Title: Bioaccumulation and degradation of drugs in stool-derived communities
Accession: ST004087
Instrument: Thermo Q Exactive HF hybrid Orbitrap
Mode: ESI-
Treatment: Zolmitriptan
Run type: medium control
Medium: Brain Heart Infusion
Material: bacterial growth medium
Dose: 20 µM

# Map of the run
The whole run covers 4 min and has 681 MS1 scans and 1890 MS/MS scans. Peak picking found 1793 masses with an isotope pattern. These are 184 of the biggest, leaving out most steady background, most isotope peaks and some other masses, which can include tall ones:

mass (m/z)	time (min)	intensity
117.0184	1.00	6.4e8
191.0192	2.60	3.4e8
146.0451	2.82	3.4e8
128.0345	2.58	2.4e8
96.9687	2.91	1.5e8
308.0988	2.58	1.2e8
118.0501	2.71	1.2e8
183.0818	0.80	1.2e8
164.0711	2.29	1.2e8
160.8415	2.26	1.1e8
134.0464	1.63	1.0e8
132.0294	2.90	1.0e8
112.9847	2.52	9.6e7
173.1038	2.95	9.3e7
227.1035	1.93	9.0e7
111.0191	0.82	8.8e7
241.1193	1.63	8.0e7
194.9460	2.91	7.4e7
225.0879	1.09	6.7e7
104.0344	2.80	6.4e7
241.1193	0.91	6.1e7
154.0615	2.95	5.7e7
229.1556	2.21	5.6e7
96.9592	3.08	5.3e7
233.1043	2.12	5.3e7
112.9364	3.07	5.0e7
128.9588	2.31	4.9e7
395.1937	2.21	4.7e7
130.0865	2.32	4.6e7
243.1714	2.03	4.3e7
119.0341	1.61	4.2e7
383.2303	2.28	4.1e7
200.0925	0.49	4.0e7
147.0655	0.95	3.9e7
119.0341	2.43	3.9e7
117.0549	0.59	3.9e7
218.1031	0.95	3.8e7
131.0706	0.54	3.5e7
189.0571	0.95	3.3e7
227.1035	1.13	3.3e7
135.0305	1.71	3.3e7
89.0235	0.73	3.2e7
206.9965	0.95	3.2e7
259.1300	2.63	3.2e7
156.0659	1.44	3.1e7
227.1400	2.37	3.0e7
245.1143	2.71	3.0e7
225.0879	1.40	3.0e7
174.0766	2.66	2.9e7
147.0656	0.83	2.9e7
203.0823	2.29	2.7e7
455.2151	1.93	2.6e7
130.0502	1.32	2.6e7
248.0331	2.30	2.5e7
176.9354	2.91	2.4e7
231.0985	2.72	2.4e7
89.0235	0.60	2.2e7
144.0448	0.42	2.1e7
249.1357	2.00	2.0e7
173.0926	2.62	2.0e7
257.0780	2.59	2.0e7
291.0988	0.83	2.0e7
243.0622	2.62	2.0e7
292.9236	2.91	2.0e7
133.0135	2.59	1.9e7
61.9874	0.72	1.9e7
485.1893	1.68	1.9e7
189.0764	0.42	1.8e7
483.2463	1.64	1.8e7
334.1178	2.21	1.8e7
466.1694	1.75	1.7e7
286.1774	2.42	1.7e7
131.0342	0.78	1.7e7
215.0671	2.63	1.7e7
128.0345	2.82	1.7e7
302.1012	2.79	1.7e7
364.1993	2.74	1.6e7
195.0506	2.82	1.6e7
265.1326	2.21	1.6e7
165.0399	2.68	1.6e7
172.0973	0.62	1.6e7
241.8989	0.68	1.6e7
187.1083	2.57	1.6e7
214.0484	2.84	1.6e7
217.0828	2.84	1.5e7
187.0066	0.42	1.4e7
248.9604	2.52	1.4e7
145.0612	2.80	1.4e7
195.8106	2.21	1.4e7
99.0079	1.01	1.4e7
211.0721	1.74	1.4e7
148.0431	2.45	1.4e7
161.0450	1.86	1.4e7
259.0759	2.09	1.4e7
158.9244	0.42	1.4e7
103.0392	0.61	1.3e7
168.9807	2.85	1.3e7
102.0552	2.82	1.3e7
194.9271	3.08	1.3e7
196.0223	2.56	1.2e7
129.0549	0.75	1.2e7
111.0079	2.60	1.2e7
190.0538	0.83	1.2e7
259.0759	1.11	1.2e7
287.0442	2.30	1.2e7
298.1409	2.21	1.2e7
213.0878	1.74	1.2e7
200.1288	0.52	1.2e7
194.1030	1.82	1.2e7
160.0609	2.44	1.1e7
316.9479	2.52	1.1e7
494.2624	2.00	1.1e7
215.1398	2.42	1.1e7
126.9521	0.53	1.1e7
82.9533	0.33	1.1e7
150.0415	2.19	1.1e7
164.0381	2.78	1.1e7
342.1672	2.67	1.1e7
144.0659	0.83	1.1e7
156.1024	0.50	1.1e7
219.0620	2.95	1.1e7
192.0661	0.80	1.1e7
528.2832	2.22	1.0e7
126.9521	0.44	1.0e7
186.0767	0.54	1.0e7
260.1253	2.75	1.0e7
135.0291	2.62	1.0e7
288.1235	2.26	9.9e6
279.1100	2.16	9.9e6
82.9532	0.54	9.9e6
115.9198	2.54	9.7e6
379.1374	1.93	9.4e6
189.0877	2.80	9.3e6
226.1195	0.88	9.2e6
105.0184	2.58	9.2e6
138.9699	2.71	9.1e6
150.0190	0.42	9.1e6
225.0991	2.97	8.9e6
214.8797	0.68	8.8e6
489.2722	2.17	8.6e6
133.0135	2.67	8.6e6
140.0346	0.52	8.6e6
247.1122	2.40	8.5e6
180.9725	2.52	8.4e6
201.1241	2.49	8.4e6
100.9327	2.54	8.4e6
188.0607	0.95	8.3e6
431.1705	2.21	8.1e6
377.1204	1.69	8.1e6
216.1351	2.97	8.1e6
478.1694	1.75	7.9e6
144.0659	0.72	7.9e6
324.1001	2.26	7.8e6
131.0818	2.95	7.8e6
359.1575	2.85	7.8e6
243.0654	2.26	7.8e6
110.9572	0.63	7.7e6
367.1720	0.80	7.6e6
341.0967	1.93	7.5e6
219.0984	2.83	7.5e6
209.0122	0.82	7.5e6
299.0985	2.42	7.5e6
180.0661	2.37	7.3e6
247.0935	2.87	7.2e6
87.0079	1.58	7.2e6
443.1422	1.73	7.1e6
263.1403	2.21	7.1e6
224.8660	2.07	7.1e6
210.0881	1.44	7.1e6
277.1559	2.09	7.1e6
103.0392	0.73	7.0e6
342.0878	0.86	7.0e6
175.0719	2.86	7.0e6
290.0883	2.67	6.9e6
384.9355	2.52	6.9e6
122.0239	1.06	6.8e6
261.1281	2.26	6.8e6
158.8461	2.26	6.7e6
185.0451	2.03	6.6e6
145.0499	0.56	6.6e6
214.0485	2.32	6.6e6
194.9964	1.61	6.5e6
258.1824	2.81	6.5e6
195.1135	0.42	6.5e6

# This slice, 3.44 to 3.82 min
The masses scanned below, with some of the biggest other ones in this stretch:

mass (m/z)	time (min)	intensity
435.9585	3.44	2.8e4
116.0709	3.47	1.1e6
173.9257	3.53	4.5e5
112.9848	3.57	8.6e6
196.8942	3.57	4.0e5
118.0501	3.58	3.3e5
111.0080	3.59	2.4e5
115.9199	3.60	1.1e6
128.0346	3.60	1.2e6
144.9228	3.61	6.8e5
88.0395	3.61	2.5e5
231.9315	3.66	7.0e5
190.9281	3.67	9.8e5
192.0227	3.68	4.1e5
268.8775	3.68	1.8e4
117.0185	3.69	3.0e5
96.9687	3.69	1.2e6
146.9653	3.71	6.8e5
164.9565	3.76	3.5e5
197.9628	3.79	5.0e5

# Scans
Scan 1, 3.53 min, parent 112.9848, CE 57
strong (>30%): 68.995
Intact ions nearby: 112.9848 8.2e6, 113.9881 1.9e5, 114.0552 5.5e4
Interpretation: [M-H]- of C2HF3O2; best candidate, uncertain: Trifluoroacetic acid, O=C(O)C(F)(F)F. A better scan would help confirm this. (p = 0.55).
Structure candidates for C2HF3O2 [M-H]-, most likely first: Trifluoroacetic acid, O=C(O)C(F)(F)F (0.55); other (0.45)
Assigned peaks: 68.995 CF3- loss of CO2

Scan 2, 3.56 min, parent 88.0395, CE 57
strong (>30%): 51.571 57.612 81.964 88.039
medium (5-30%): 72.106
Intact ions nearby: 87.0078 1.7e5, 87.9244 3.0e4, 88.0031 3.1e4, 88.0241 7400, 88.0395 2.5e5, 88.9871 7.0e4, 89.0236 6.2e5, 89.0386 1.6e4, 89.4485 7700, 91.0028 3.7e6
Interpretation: Ion formula probably C3H6NO2-. Possibly formed in the source. Much of the strong signal is not assigned to this ion.

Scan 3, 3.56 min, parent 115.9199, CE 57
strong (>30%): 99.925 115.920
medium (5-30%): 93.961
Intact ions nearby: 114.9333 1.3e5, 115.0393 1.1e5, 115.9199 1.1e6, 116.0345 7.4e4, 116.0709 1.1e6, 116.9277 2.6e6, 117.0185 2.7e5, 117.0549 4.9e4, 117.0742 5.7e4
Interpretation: Reads as inorganic or metal-containing ion. A better scan would help confirm this. (p = 0.78) The spectrum may be mixed.

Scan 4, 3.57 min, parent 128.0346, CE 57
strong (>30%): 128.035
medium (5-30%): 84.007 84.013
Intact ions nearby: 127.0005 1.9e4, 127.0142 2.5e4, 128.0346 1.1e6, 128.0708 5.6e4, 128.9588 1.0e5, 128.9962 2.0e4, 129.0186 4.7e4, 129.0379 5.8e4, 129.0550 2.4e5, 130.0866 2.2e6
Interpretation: Composition C5H6NO3-; not identified further. A better scan would help confirm this. (p = 0.90).
Assigned peaks: 128.035 C5H6NO3- precursor; 84.007 C3H2NO2- loss of C2H4O

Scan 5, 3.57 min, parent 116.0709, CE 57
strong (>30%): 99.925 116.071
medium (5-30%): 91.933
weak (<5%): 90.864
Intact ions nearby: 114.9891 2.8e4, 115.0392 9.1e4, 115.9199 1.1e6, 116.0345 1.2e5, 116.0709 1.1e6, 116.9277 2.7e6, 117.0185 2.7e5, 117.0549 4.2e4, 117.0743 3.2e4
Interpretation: Ion formula probably C5H10NO2-. The spectrum may be mixed.

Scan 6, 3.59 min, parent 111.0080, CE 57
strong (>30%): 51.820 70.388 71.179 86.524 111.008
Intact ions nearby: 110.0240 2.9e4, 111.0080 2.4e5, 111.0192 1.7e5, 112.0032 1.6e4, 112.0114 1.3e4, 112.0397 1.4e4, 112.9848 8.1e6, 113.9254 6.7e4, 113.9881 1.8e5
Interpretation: Ion formula probably C5H3O3-. A better scan would help confirm this. Much of the strong signal is not assigned to this ion.

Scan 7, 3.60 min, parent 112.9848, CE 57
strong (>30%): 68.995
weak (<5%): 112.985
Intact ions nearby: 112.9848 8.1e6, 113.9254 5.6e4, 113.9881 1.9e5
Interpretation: Likely Trifluoroacetic acid, O=C(O)C(F)(F)F (C2HF3O2, [M-H]-). (p = 0.77). Class: Carboxylic acids and derivatives. A better scan would help confirm this.
Structure candidates for C2HF3O2 [M-H]-, most likely first: Trifluoroacetic acid, O=C(O)C(F)(F)F (0.77); other (0.23)
Assigned peaks: 112.985 C2F3O2- precursor; 68.995 CF3- loss of CO2

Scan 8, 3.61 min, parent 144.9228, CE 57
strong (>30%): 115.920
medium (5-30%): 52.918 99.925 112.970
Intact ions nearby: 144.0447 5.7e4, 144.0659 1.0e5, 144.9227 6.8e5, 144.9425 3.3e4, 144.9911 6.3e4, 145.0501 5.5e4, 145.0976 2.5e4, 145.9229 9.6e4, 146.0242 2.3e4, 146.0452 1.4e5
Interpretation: Reads as inorganic or metal-containing ion. (p = 0.65)

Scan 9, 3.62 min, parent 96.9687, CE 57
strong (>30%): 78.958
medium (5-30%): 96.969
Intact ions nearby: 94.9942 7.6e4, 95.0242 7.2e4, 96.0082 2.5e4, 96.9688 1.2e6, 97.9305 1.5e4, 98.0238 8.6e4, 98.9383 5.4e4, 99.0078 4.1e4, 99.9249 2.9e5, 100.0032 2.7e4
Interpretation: Ion formula probably CH2ClO3-. A better scan would help confirm this. (p = 0.79).
Assigned peaks: 96.969 CH2ClO3- precursor; 78.958 CClO2- loss of H2O

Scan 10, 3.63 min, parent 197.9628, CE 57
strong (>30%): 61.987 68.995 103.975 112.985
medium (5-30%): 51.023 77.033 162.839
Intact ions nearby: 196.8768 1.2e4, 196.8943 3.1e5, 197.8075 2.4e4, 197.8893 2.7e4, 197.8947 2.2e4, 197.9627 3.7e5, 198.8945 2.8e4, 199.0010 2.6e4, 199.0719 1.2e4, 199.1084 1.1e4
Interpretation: Likely salt cluster ion: C2NO5F3Na-. (p = 0.97)

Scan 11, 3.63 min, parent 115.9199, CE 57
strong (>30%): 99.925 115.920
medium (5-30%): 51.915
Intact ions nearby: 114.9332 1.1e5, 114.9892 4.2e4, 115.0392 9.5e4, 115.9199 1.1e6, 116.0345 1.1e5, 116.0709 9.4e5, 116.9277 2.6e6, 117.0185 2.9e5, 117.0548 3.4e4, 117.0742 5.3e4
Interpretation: Reads as inorganic or metal-containing ion. A better scan would help confirm this. (p = 0.78) The spectrum may be mixed.

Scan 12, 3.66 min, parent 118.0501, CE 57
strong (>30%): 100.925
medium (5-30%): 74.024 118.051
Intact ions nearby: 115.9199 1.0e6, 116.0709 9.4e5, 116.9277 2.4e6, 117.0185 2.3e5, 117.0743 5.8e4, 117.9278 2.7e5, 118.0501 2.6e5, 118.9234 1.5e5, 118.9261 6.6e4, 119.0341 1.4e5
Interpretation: Composition C4H8NO3-; not identified further. A better scan would help confirm this. The spectrum may be mixed.

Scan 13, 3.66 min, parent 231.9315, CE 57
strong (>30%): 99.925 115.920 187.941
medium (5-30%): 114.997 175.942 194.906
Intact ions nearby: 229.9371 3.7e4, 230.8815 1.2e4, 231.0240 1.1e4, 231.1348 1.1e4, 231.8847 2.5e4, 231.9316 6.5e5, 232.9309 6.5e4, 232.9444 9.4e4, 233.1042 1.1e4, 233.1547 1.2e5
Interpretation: Reads as inorganic or metal-containing ion. (p = 0.80)

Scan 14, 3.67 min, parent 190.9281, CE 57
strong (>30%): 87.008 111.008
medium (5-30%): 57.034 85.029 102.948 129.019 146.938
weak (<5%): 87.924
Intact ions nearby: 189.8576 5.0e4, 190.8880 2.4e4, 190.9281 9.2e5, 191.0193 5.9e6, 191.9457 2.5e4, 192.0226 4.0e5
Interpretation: Reads as inorganic or metal-containing ion. A better scan would help confirm this. (p = 0.78) The spectrum may be mixed.

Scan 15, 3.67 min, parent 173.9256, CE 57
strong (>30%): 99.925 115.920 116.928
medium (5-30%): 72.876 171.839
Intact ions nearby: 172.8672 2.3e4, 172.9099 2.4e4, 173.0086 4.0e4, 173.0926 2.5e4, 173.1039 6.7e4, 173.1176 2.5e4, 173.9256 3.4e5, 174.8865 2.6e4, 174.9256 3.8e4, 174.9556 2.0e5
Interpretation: Reads as metal adduct ion. (p = 0.86)

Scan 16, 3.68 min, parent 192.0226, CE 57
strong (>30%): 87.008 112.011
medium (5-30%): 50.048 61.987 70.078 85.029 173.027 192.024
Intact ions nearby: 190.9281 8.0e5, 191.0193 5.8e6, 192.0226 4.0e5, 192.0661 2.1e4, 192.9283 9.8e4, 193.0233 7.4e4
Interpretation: Ion formula probably C6H7O7-. What was isolated is the M+1 isotope of that ion.

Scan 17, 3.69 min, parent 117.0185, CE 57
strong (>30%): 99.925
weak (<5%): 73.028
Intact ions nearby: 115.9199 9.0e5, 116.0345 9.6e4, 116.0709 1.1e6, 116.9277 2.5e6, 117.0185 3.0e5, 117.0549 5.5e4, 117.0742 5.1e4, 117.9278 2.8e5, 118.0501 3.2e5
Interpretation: Composition C4H5O4-; not identified further. The spectrum may be mixed.

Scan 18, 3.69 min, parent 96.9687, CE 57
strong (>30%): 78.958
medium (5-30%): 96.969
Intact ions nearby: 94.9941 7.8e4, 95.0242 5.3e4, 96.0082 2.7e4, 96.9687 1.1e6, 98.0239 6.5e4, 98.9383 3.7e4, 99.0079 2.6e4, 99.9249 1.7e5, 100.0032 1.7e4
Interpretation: Ion formula probably CH2ClO3-. A better scan would help confirm this. (p = 0.79).
Assigned peaks: 96.969 CH2ClO3- precursor; 78.958 CClO2- loss of H2O

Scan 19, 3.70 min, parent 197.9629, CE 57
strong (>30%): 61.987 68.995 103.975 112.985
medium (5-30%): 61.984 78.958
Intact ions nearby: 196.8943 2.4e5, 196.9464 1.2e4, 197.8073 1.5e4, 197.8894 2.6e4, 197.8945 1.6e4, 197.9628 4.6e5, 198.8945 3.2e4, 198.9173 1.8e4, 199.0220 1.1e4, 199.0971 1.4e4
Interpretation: Likely salt cluster ion: C2NO5F3Na-. (p = 0.97)

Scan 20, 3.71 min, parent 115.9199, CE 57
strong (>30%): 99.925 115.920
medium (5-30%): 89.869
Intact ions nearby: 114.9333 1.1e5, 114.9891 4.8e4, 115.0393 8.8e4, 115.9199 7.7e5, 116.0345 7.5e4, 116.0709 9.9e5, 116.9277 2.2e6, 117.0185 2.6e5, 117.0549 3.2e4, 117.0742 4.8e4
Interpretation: Reads as inorganic or metal-containing ion. A better scan would help confirm this. (p = 0.78) The spectrum may be mixed.

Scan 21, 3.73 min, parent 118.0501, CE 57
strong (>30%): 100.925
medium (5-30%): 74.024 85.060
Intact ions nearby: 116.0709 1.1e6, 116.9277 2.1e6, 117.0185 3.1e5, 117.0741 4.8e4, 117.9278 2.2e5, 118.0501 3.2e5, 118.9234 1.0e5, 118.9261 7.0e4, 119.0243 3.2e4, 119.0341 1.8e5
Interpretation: Ion formula probably C4H8NO3-.

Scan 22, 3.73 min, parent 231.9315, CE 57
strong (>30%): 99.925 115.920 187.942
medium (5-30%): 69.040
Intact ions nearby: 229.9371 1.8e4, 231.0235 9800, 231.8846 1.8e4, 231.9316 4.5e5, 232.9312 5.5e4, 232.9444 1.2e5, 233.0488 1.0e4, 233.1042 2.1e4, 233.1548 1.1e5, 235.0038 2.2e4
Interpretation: Reads as inorganic or metal-containing ion. (p = 0.65)

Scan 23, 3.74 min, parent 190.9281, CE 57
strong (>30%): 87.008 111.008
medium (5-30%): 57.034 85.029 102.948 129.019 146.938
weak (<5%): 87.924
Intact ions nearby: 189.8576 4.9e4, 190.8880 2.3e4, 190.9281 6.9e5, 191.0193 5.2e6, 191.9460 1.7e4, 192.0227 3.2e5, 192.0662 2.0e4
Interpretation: Reads as inorganic or metal-containing ion. A better scan would help confirm this. (p = 0.78) The spectrum may be mixed.

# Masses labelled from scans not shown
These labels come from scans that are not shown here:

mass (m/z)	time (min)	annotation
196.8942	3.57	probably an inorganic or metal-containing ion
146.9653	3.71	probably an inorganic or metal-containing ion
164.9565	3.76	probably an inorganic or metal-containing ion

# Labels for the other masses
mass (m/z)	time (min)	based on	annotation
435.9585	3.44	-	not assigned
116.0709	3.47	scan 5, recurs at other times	tentatively C5H10NO2- (the spectrum may be mixed) (perhaps background, or a peak's tail)
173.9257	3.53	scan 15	probably a metal adduct ion
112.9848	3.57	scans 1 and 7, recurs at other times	likely Trifluoroacetic acid, C2HF3O2 [M-H]-, usually a lab contaminant (perhaps background, or a peak's tail)
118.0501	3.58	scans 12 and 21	probably C4H8NO3- (the spectrum may be mixed)
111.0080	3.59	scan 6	tentatively C5H3O3- (the spectrum may be mixed)
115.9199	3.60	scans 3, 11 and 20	probably an inorganic or metal-containing ion
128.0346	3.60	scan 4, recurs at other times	probably C5H6NO3- (perhaps background, or a peak's tail)
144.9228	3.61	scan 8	probably an inorganic or metal-containing ion
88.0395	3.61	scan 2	tentatively C3H6NO2- (the spectrum may be mixed)
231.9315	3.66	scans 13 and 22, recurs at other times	probably an inorganic or metal-containing ion (perhaps background, or a peak's tail)
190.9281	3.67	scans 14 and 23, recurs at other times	probably an inorganic or metal-containing ion (perhaps background, or a peak's tail)
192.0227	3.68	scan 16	perhaps an isotope peak of C6H7O7-
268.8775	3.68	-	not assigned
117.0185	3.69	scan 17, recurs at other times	probably C4H5O4- (the spectrum may be mixed) (perhaps background, or a peak's tail)
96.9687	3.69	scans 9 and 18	tentatively CH2ClO3-
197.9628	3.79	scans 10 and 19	probably a salt cluster ion